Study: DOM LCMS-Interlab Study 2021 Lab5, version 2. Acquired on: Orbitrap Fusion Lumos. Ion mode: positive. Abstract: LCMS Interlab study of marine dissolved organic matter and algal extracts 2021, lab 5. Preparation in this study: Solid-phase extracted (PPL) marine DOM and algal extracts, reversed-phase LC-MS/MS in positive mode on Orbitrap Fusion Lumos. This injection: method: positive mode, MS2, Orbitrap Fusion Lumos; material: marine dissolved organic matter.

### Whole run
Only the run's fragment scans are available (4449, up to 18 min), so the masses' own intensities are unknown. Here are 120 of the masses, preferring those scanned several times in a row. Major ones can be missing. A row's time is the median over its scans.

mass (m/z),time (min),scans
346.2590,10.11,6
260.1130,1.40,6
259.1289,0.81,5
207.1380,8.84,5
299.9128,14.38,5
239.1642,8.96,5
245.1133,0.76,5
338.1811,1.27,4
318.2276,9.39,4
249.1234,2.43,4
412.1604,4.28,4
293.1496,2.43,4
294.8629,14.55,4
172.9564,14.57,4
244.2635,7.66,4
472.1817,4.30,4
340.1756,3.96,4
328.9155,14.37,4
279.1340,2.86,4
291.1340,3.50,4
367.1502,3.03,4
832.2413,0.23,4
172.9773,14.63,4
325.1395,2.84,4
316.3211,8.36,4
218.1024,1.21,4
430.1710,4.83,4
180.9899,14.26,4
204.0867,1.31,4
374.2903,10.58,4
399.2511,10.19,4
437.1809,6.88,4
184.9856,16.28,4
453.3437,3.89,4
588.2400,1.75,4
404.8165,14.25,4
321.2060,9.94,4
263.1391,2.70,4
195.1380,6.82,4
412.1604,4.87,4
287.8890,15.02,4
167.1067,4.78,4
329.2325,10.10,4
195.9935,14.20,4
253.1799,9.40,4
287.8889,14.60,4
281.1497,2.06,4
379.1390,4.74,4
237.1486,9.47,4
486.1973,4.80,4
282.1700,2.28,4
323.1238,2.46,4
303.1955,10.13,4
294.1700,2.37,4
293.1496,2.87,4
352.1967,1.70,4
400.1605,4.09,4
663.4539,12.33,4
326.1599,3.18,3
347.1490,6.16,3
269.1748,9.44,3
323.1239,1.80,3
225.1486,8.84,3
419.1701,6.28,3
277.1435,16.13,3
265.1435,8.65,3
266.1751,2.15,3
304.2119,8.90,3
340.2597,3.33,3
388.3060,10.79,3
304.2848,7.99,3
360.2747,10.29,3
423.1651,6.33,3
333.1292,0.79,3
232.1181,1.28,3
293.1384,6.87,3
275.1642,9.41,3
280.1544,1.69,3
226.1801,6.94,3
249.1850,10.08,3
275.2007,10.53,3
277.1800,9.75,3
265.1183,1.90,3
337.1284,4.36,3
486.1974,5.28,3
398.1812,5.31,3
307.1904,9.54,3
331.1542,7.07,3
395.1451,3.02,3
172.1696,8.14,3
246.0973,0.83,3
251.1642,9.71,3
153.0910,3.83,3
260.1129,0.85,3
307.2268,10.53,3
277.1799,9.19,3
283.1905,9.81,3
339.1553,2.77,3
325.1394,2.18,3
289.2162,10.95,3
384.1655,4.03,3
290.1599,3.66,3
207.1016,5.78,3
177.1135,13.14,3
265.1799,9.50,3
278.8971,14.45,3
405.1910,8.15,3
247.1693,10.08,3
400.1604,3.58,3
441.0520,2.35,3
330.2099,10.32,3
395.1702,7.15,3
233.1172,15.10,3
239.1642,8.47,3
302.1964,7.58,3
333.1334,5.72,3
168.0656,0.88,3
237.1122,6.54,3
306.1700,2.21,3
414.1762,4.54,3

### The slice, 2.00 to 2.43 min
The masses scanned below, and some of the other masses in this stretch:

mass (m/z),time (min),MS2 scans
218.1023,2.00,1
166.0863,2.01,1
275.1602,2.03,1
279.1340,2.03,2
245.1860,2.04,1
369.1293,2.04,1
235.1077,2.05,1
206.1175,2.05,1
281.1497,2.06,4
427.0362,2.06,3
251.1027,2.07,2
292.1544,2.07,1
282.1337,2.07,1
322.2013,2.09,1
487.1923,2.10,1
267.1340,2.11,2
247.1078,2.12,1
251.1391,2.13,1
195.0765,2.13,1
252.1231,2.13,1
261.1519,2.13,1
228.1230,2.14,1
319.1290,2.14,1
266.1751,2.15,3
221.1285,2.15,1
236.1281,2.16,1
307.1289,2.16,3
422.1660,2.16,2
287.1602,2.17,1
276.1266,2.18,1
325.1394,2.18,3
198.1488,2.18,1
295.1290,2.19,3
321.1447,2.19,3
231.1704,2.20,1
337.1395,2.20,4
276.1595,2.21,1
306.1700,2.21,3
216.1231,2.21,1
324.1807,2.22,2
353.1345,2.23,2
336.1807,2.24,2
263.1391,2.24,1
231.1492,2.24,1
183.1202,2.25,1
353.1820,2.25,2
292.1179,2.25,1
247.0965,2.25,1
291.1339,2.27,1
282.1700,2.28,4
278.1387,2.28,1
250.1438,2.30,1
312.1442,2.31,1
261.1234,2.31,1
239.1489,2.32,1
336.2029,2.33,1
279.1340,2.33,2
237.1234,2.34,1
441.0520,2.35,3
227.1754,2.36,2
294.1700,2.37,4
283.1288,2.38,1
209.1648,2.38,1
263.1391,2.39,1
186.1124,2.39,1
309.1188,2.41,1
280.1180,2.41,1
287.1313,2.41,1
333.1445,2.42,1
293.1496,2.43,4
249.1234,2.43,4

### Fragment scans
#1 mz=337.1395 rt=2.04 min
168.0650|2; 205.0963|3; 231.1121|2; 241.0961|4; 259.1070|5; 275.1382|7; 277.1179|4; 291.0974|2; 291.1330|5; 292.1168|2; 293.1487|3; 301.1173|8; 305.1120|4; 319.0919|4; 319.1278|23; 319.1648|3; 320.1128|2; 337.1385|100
Ion formula C16H21N2O6+; adduct and structure open.
Assigned peaks:
168.0650 C8H10NO3+
205.0963 C11H13N2O2+
231.1121 C13H15N2O2+
241.0961 C14H13N2O2+
259.1070 C14H15N2O3+
275.1382 C15H19N2O3+
277.1179 C14H17N2O4+
291.0974 C14H15N2O5+
291.1330 C15H19N2O4+
292.1168 C15H18NO5+
293.1487 C15H21N2O4+
301.1173 C16H17N2O4+
305.1120 C15H17N2O5+
319.1278 C16H19N2O5+
320.1128 C16H18NO6+
337.1385 precursor

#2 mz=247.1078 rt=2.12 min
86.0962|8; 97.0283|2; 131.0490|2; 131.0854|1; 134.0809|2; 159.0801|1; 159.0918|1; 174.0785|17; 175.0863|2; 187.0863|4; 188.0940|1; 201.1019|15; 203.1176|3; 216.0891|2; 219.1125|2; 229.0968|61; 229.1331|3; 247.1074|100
Ion formula C13H15N2O3+; adduct and structure open.
Assigned peaks:
174.0785 C10H10N2O+•
187.0863 C11H11N2O+
201.1019 C12H13N2O+
203.1176 C12H15N2O+
229.0968 C13H13N2O2+
247.1074 precursor

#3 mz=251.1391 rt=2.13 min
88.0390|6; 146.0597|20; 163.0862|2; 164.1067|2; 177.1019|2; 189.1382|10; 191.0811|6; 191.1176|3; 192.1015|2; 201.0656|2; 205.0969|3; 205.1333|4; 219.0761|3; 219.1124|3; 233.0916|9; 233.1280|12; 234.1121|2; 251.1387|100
Ion formula C13H19N2O3+; adduct and structure open.
Assigned peaks:
88.0390 C3H6NO2+
146.0597 C9H8NO+
163.0862 C9H11N2O+
164.1067 C10H14NO+
177.1019 C10H13N2O+
189.1382 C12H17N2+
191.0811 C10H11N2O2+
191.1176 C11H15N2O+
192.1015 C11H14NO2+
205.0969 C11H13N2O2+
205.1333 C12H17N2O+
219.1124 C12H15N2O2+
233.1280 C13H17N2O2+
234.1121 C13H16NO3+
251.1387 precursor

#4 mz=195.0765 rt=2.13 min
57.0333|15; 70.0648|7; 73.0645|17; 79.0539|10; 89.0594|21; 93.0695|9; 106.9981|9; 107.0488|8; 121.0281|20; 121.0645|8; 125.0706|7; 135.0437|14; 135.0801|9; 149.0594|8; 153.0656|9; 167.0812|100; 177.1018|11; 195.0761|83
Ion formula C9H11N2O3+; adduct and structure open.
Assigned peaks:
57.0333 C3H5O+
70.0648 C4H8N+
79.0539 C6H7+
93.0695 C7H9+
107.0488 C7H7O+
121.0281 C7H5O2+
121.0645 C8H9O+
125.0706 C6H9N2O+
135.0437 C8H7O2+
153.0656 C7H9N2O2+
167.0812 C8H11N2O2+
195.0761 precursor

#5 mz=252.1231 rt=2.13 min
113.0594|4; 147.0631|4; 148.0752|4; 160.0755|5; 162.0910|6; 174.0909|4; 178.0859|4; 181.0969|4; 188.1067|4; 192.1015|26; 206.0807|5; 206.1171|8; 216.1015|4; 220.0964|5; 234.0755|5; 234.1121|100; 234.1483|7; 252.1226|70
Ion formula C13H18NO4+; adduct and structure open.
Assigned peaks:
160.0755 C10H10NO+
162.0910 C10H12NO+
178.0859 C10H12NO2+
188.1067 C12H14NO+
192.1015 C11H14NO2+
206.0807 C11H12NO3+
206.1171 C12H16NO2+
216.1015 C13H14NO2+
220.0964 C12H14NO3+
234.1121 C13H16NO3+
252.1226 precursor

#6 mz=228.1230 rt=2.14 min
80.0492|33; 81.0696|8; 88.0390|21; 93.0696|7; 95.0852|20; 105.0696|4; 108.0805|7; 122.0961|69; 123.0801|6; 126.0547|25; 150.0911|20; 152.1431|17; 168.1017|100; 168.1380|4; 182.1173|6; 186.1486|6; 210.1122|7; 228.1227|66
C11H18NO4+; most likely C11H17NO4 as [M+H]+. No structure assigned.
Assigned peaks:
80.0492 C5H6N+
81.0696 C6H9+
88.0390 C3H6NO2+
93.0696 C7H9+
95.0852 C7H11+
105.0696 C8H9+
108.0805 C7H10N+
122.0961 C8H12N+
123.0801 C8H11O+
126.0547 C6H8NO2+
150.0911 C9H12NO+
168.1017 C9H14NO2+
182.1173 C10H16NO2+
210.1122 C11H16NO3+
228.1227 precursor

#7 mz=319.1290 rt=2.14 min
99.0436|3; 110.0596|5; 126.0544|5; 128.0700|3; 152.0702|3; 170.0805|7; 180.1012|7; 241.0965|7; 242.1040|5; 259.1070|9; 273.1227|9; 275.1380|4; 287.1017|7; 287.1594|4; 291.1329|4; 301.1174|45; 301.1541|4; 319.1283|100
Ion formula C16H19N2O5+; adduct and structure open.
Assigned peaks:
99.0436 C5H7O2+
110.0596 C6H8NO+
126.0544 C6H8NO2+
128.0700 C6H10NO2+
152.0702 C8H10NO2+
170.0805 C8H12NO3+
180.1012 C10H14NO2+
241.0965 C14H13N2O2+
242.1040 C14H14N2O2+•
259.1070 C14H15N2O3+
273.1227 C15H17N2O3+
275.1380 C15H19N2O3+
287.1017 C15H15N2O4+
291.1329 C15H19N2O4+
301.1174 C16H17N2O4+
319.1283 precursor

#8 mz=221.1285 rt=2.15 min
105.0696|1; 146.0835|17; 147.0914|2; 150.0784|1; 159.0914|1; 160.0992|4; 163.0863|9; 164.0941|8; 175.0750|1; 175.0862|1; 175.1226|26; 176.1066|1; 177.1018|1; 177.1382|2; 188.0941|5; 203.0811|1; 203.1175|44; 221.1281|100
Ion formula C12H17N2O2+; adduct and structure open.
Assigned peaks:
146.0835 C9H10N2+•
163.0863 C9H11N2O+
164.0941 C9H12N2O+•
175.1226 C11H15N2+
188.0941 C11H12N2O+•
203.1175 C12H15N2O+
221.1281 precursor

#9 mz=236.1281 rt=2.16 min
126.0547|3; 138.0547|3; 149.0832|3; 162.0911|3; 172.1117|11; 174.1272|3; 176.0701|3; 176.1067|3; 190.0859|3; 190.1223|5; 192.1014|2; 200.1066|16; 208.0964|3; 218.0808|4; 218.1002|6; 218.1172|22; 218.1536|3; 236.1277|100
Ion formula C13H18NO3+; adduct and structure open.
Assigned peaks:
126.0547 C6H8NO2+
138.0547 C7H8NO2+
149.0832 C9H11NO+•
162.0911 C10H12NO+
172.1117 C12H14N+
174.1272 C12H16N+
176.0701 C10H10NO2+
176.1067 C11H14NO+
190.0859 C11H12NO2+
190.1223 C12H16NO+
192.1014 C11H14NO2+
200.1066 C13H14NO+
208.0964 C11H14NO3+
218.1172 C13H16NO2+
236.1277 precursor

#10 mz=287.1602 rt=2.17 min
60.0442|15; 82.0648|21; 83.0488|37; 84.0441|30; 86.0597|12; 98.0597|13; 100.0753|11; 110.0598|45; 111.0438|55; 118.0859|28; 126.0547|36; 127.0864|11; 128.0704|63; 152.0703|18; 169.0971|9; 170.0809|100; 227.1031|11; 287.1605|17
Ion formula C13H23N2O5+; adduct and structure open.
Assigned peaks:
60.0442 C2H6NO+
82.0648 C5H8N+
83.0488 C5H7O+
84.0441 C4H6NO+
86.0597 C4H8NO+
98.0597 C5H8NO+
100.0753 C5H10NO+
110.0598 C6H8NO+
111.0438 C6H7O2+
118.0859 C5H12NO2+
126.0547 C6H8NO2+
127.0864 C6H11N2O+
128.0704 C6H10NO2+
152.0703 C8H10NO2+
169.0971 C8H13N2O2+
170.0809 C8H12NO3+
227.1031 C10H15N2O4+
287.1605 precursor

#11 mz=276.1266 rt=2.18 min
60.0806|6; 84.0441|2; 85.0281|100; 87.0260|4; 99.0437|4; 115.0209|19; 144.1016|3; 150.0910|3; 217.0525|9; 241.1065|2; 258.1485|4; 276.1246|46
Tentative composition C12H22NO4S+.
Assigned peaks:
60.0806 C3H10N+
85.0281 C4H5O2+
99.0437 C5H7O2+
115.0209 C5H7OS+
217.0525 C9H13O4S+
276.1246 precursor

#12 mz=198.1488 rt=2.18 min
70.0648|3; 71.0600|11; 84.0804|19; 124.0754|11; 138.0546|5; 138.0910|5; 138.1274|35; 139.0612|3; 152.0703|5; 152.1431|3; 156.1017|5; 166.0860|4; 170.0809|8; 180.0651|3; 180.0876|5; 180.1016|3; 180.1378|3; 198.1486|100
Ion formula C11H20NO2+; adduct and structure open.
Assigned peaks:
70.0648 C4H8N+
84.0804 C5H10N+
124.0754 C7H10NO+
138.0910 C8H12NO+
138.1274 C9H16N+
152.1431 C10H18N+
156.1017 C8H14NO2+
180.1378 C11H18NO+
198.1486 precursor

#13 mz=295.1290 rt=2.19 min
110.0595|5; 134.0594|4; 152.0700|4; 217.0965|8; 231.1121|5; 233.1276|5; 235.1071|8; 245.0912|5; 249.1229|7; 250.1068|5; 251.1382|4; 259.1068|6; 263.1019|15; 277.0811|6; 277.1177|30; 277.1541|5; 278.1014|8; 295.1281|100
Ion formula C14H19N2O5+; adduct and structure open.
Assigned peaks:
110.0595 C6H8NO+
134.0594 C8H8NO+
152.0700 C8H10NO2+
217.0965 C12H13N2O2+
231.1121 C13H15N2O2+
233.1276 C13H17N2O2+
235.1071 C12H15N2O3+
245.0912 C13H13N2O3+
249.1229 C13H17N2O3+
250.1068 C13H16NO4+
251.1382 C13H19N2O3+
259.1068 C14H15N2O3+
263.1019 C13H15N2O4+
277.1177 C14H17N2O4+
278.1014 C14H16NO5+
295.1281 precursor

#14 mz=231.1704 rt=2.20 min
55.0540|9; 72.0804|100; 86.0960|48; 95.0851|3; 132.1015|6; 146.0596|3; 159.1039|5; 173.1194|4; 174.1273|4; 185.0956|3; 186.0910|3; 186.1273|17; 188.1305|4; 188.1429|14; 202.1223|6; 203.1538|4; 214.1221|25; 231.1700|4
C11H23N2O3+; most likely C11H22N2O3 as [M+H]+. No structure assigned. Likely class: Carboxylic acids and derivatives.
Assigned peaks:
55.0540 C4H7+
72.0804 C4H10N+
86.0960 C5H12N+
132.1015 C6H14NO2+
231.1700 precursor
Ranked candidates for C11H22N2O3 [M+H]+:
0.10 Valylleucine, CC(C)CC(NC(=O)C(N)C(C)C)C(=O)O
0.90 none of these

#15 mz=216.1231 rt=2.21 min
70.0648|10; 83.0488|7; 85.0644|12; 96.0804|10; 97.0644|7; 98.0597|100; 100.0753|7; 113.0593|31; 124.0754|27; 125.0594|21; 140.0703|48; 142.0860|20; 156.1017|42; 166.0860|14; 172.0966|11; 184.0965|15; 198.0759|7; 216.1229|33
Ion formula C10H18NO4+; adduct and structure open.
Assigned peaks:
70.0648 C4H8N+
83.0488 C5H7O+
85.0644 C5H9O+
96.0804 C6H10N+
97.0644 C6H9O+
98.0597 C5H8NO+
100.0753 C5H10NO+
113.0593 C6H9O2+
124.0754 C7H10NO+
125.0594 C7H9O2+
140.0703 C7H10NO2+
142.0860 C7H12NO2+
156.1017 C8H14NO2+
166.0860 C9H12NO2+
172.0966 C8H14NO3+
184.0965 C9H14NO3+
216.1229 precursor

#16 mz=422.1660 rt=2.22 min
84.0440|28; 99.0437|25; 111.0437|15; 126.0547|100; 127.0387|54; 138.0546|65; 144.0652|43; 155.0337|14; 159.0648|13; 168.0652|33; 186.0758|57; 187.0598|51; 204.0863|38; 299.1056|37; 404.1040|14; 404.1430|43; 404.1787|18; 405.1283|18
Ion formula C17H28NO11+; adduct and structure open. Likely class: Organooxygen compounds.
Assigned peaks:
84.0440 C4H6NO+
99.0437 C5H7O2+
111.0437 C6H7O2+
126.0547 C6H8NO2+
127.0387 C6H7O3+
138.0546 C7H8NO2+
144.0652 C6H10NO3+
155.0337 C7H7O4+
159.0648 C7H11O4+
168.0652 C8H10NO3+
186.0758 C8H12NO4+
187.0598 C8H11O5+
204.0863 C8H14NO5+

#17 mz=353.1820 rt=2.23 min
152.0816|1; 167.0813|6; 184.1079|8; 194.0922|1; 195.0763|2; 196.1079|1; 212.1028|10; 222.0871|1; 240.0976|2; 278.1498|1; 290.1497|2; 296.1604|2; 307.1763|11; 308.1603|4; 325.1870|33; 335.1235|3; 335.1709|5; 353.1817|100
Ion formula C16H25N4O5+; adduct and structure open.
Assigned peaks:
167.0813 C8H11N2O2+
184.1079 C8H14N3O2+
194.0922 C9H12N3O2+
195.0763 C9H11N2O3+
212.1028 C9H14N3O3+
222.0871 C10H12N3O3+
240.0976 C10H14N3O4+
290.1497 C15H20N3O3+
296.1604 C14H22N3O4+
307.1763 C15H23N4O3+
308.1603 C15H22N3O4+
325.1870 C15H25N4O4+
335.1709 C16H23N4O4+
353.1817 precursor

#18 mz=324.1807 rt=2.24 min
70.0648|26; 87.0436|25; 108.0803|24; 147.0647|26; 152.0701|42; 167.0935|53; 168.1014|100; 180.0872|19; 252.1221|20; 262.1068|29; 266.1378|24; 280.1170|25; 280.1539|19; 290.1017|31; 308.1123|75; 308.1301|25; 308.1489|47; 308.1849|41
Ion formula C17H26NO5+; adduct and structure open.
Assigned peaks:
70.0648 C4H8N+
87.0436 C4H7O2+
108.0803 C7H10N+
147.0647 C6H11O4+
152.0701 C8H10NO2+
167.0935 C9H13NO2+•
168.1014 C9H14NO2+
180.0872 C6H14NO5+
252.1221 C13H18NO4+
262.1068 C14H16NO4+
266.1378 C14H20NO4+
280.1170 C14H18NO5+
280.1539 C15H22NO4+
308.1489 C16H22NO5+
Ranked candidates for C17H25NO5 [M+H]+:
0.30 C=CCON=C(CCC)C1C(=O)CC(C)(C)C(C(=O)OC)C1=O
0.03 CCC1C2C(CCCN3C(=O)CCC23)OC12OC(=O)C(C)C2O
0.67 none of these

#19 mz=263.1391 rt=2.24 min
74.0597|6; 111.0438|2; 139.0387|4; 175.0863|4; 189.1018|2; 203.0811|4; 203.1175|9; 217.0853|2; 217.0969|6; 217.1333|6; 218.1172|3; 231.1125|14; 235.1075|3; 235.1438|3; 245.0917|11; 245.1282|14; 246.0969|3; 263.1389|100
Ion formula C14H19N2O3+; adduct and structure open.
Assigned peaks:
74.0597 C3H8NO+
111.0438 C6H7O2+
139.0387 C7H7O3+
175.0863 C10H11N2O+
189.1018 C11H13N2O+
203.0811 C11H11N2O2+
203.1175 C12H15N2O+
217.0853 C13H13O3+
217.0969 C12H13N2O2+
217.1333 C13H17N2O+
218.1172 C13H16NO2+
231.1125 C13H15N2O2+
235.1075 C12H15N2O3+
235.1438 C13H19N2O2+
245.1282 C14H17N2O2+
263.1389 precursor

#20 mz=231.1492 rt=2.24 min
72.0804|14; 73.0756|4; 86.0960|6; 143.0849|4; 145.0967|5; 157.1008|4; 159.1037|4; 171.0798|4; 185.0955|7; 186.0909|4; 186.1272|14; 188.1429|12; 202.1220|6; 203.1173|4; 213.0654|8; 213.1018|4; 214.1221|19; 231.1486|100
Ion formula C14H19N2O+; adduct and structure open.
Assigned peaks:
72.0804 C4H10N+
73.0756 C3H9N2+
86.0960 C5H12N+
143.0849 C11H11+
157.1008 C12H13+
159.1037 C11H13N+•
171.0798 C12H11O+
185.0955 C13H13O+
186.0909 C12H12NO+
186.1272 C13H16N+
188.1429 C13H18N+
202.1220 C13H16NO+
203.1173 C12H15N2O+
214.1221 C14H16NO+
231.1486 precursor

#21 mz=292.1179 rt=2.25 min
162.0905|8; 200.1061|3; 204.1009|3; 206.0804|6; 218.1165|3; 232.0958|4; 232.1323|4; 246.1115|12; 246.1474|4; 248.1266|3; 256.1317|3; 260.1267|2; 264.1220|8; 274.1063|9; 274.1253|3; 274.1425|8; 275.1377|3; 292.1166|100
Ion formula C15H18NO5+; adduct and structure open.
Assigned peaks:
162.0905 C10H12NO+
200.1061 C13H14NO+
204.1009 C12H14NO2+
206.0804 C11H12NO3+
218.1165 C13H16NO2+
232.0958 C13H14NO3+
246.1115 C14H16NO3+
264.1220 C14H18NO4+
274.1063 C15H16NO4+
292.1166 precursor

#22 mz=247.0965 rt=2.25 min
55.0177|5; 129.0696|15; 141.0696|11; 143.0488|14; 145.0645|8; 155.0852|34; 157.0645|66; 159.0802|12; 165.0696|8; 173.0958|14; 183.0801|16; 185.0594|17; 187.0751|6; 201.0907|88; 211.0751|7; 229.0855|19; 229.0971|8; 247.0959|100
Ion formula C14H15O4+; adduct and structure open.
Assigned peaks:
55.0177 C3H3O+
129.0696 C10H9+
141.0696 C11H9+
143.0488 C10H7O+
145.0645 C10H9O+
155.0852 C12H11+
157.0645 C11H9O+
159.0802 C11H11O+
165.0696 C13H9+
173.0958 C12H13O+
183.0801 C13H11O+
185.0594 C12H9O2+
187.0751 C12H11O2+
201.0907 C13H13O2+
211.0751 C14H11O2+
229.0855 C14H13O3+
247.0959 precursor

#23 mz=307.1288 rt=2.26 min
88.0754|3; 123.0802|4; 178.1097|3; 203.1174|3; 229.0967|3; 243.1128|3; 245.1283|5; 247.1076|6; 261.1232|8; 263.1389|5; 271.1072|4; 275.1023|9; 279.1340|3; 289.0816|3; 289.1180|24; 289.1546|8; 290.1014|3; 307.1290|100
Ion formula C15H19N2O5+; adduct and structure open.
Assigned peaks:
88.0754 C4H10NO+
123.0802 C8H11O+
178.1097 C10H14N2O+•
203.1174 C12H15N2O+
229.0967 C13H13N2O2+
243.1128 C14H15N2O2+
245.1283 C14H17N2O2+
247.1076 C13H15N2O3+
261.1232 C14H17N2O3+
263.1389 C14H19N2O3+
271.1072 C15H15N2O3+
275.1023 C14H15N2O4+
279.1340 C14H19N2O4+
289.1180 C15H17N2O4+
290.1014 C15H16NO5+
307.1290 precursor

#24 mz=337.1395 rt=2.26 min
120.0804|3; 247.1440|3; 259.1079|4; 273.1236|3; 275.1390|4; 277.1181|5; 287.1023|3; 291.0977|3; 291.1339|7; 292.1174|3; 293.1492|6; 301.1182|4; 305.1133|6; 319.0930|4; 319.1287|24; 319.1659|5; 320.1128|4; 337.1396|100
Ion formula C16H21N2O6+; adduct and structure open.
Assigned peaks:
120.0804 C8H10N+
247.1440 C14H19N2O2+
259.1079 C14H15N2O3+
273.1236 C15H17N2O3+
275.1390 C15H19N2O3+
277.1181 C14H17N2O4+
287.1023 C15H15N2O4+
291.0977 C14H15N2O5+
291.1339 C15H19N2O4+
292.1174 C15H18NO5+
293.1492 C15H21N2O4+
301.1182 C16H17N2O4+
305.1133 C15H17N2O5+
319.1287 C16H19N2O5+
320.1128 C16H18NO6+
337.1396 precursor

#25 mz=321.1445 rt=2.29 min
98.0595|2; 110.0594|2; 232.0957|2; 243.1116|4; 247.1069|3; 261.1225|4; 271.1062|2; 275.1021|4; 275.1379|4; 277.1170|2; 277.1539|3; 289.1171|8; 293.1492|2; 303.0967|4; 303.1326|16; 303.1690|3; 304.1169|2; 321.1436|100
Ion formula C16H21N2O5+; adduct and structure open.
Assigned peaks:
98.0595 C5H8NO+
110.0594 C6H8NO+
232.0957 C13H14NO3+
243.1116 C14H15N2O2+
247.1069 C13H15N2O3+
261.1225 C14H17N2O3+
271.1062 C15H15N2O3+
275.1021 C14H15N2O4+
275.1379 C15H19N2O3+
277.1170 C14H17N2O4+
277.1539 C15H21N2O3+
289.1171 C15H17N2O4+
293.1492 C15H21N2O4+
303.1326 C16H19N2O4+
304.1169 C16H18NO5+
321.1436 precursor

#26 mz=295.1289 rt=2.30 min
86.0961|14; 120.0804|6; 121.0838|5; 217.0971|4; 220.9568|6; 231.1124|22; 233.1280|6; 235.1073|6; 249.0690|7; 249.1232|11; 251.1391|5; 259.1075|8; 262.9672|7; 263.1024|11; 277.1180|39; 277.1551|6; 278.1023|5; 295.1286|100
Ion formula C14H19N2O5+; adduct and structure open.
Assigned peaks:
86.0961 C5H12N+
120.0804 C8H10N+
217.0971 C12H13N2O2+
231.1124 C13H15N2O2+
233.1280 C13H17N2O2+
235.1073 C12H15N2O3+
249.1232 C13H17N2O3+
251.1391 C13H19N2O3+
259.1075 C14H15N2O3+
263.1024 C13H15N2O4+
277.1180 C14H17N2O4+
278.1023 C14H16NO5+
295.1286 precursor

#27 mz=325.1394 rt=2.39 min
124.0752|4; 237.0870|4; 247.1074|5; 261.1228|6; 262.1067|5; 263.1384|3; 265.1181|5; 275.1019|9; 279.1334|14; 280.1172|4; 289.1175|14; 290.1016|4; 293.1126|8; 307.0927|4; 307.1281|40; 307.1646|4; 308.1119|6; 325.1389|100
Ion formula C15H21N2O6+; adduct and structure open.
Assigned peaks:
124.0752 C7H10NO+
237.0870 C11H13N2O4+
247.1074 C13H15N2O3+
261.1228 C14H17N2O3+
262.1067 C14H16NO4+
263.1384 C14H19N2O3+
265.1181 C13H17N2O4+
275.1019 C14H15N2O4+
279.1334 C14H19N2O4+
280.1172 C14H18NO5+
289.1175 C15H17N2O4+
290.1016 C15H16NO5+
293.1126 C14H17N2O5+
307.1281 C15H19N2O5+
308.1119 C15H18NO6+
325.1389 precursor

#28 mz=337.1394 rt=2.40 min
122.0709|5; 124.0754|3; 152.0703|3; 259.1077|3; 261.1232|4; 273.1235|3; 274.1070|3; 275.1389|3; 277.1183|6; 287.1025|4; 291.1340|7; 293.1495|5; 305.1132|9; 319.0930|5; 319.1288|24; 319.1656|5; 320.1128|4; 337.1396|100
Tentative composition C16H21N2O6+.
Assigned peaks:
124.0754 C7H10NO+
152.0703 C8H10NO2+
259.1077 C14H15N2O3+
261.1232 C14H17N2O3+
273.1235 C15H17N2O3+
274.1070 C15H16NO4+
275.1389 C15H19N2O3+
277.1183 C14H17N2O4+
287.1025 C15H15N2O4+
291.1340 C15H19N2O4+
293.1495 C15H21N2O4+
305.1132 C15H17N2O5+
319.1288 C16H19N2O5+
320.1128 C16H18NO6+
337.1396 precursor

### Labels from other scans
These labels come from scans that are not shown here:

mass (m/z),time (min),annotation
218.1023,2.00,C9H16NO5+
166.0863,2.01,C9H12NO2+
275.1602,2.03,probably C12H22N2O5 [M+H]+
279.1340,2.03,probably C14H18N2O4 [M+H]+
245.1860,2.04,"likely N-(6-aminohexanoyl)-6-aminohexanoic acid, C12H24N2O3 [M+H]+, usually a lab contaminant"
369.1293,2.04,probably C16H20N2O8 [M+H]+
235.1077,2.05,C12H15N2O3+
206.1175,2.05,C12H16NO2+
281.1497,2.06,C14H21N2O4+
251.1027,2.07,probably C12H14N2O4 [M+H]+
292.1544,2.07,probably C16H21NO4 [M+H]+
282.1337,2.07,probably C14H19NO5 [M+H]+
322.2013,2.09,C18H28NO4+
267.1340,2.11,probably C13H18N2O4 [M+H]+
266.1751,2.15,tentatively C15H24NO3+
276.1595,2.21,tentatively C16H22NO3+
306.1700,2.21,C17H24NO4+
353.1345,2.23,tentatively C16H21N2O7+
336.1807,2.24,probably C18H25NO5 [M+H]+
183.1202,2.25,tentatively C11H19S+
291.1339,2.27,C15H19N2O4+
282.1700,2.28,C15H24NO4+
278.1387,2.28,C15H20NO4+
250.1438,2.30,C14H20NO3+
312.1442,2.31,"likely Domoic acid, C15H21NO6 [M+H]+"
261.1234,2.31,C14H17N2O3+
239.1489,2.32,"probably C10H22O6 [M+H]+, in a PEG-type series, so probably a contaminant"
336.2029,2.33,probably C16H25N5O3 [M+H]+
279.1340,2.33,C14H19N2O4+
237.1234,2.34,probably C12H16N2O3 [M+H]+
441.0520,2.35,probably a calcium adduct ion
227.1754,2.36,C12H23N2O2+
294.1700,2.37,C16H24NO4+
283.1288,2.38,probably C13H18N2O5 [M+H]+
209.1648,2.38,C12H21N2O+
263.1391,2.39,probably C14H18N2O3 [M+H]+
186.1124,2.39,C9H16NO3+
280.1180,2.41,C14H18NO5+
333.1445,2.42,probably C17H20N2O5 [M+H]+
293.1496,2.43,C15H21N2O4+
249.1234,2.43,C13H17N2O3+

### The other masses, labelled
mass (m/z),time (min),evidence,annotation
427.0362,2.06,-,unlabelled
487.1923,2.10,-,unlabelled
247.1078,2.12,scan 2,C13H15N2O3+
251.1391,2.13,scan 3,C13H19N2O3+
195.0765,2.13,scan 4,C9H11N2O3+
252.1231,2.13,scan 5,C13H18NO4+
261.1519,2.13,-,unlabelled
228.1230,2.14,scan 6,probably C11H17NO4 [M+H]+
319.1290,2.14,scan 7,C16H19N2O5+
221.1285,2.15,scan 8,C12H17N2O2+
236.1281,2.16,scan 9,C13H18NO3+
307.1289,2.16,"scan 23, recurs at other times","C15H19N2O5+ (perhaps background, or a peak's tail)"
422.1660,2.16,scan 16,C17H28NO11+
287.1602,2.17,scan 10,C13H23N2O5+
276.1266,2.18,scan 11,tentatively C12H22NO4S+
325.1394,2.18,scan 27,C15H21N2O6+
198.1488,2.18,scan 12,C11H20NO2+
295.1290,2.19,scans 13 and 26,C14H19N2O5+
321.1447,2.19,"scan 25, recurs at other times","C16H21N2O5+ (perhaps background, or a peak's tail)"
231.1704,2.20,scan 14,probably C11H22N2O3 [M+H]+
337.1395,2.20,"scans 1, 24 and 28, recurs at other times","C16H21N2O6+ (perhaps background, or a peak's tail)"
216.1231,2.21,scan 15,C10H18NO4+
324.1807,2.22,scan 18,C17H26NO5+
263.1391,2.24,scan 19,C14H19N2O3+
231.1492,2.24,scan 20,C14H19N2O+
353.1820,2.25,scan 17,C16H25N4O5+
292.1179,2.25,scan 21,C15H18NO5+
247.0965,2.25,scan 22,C14H15O4+
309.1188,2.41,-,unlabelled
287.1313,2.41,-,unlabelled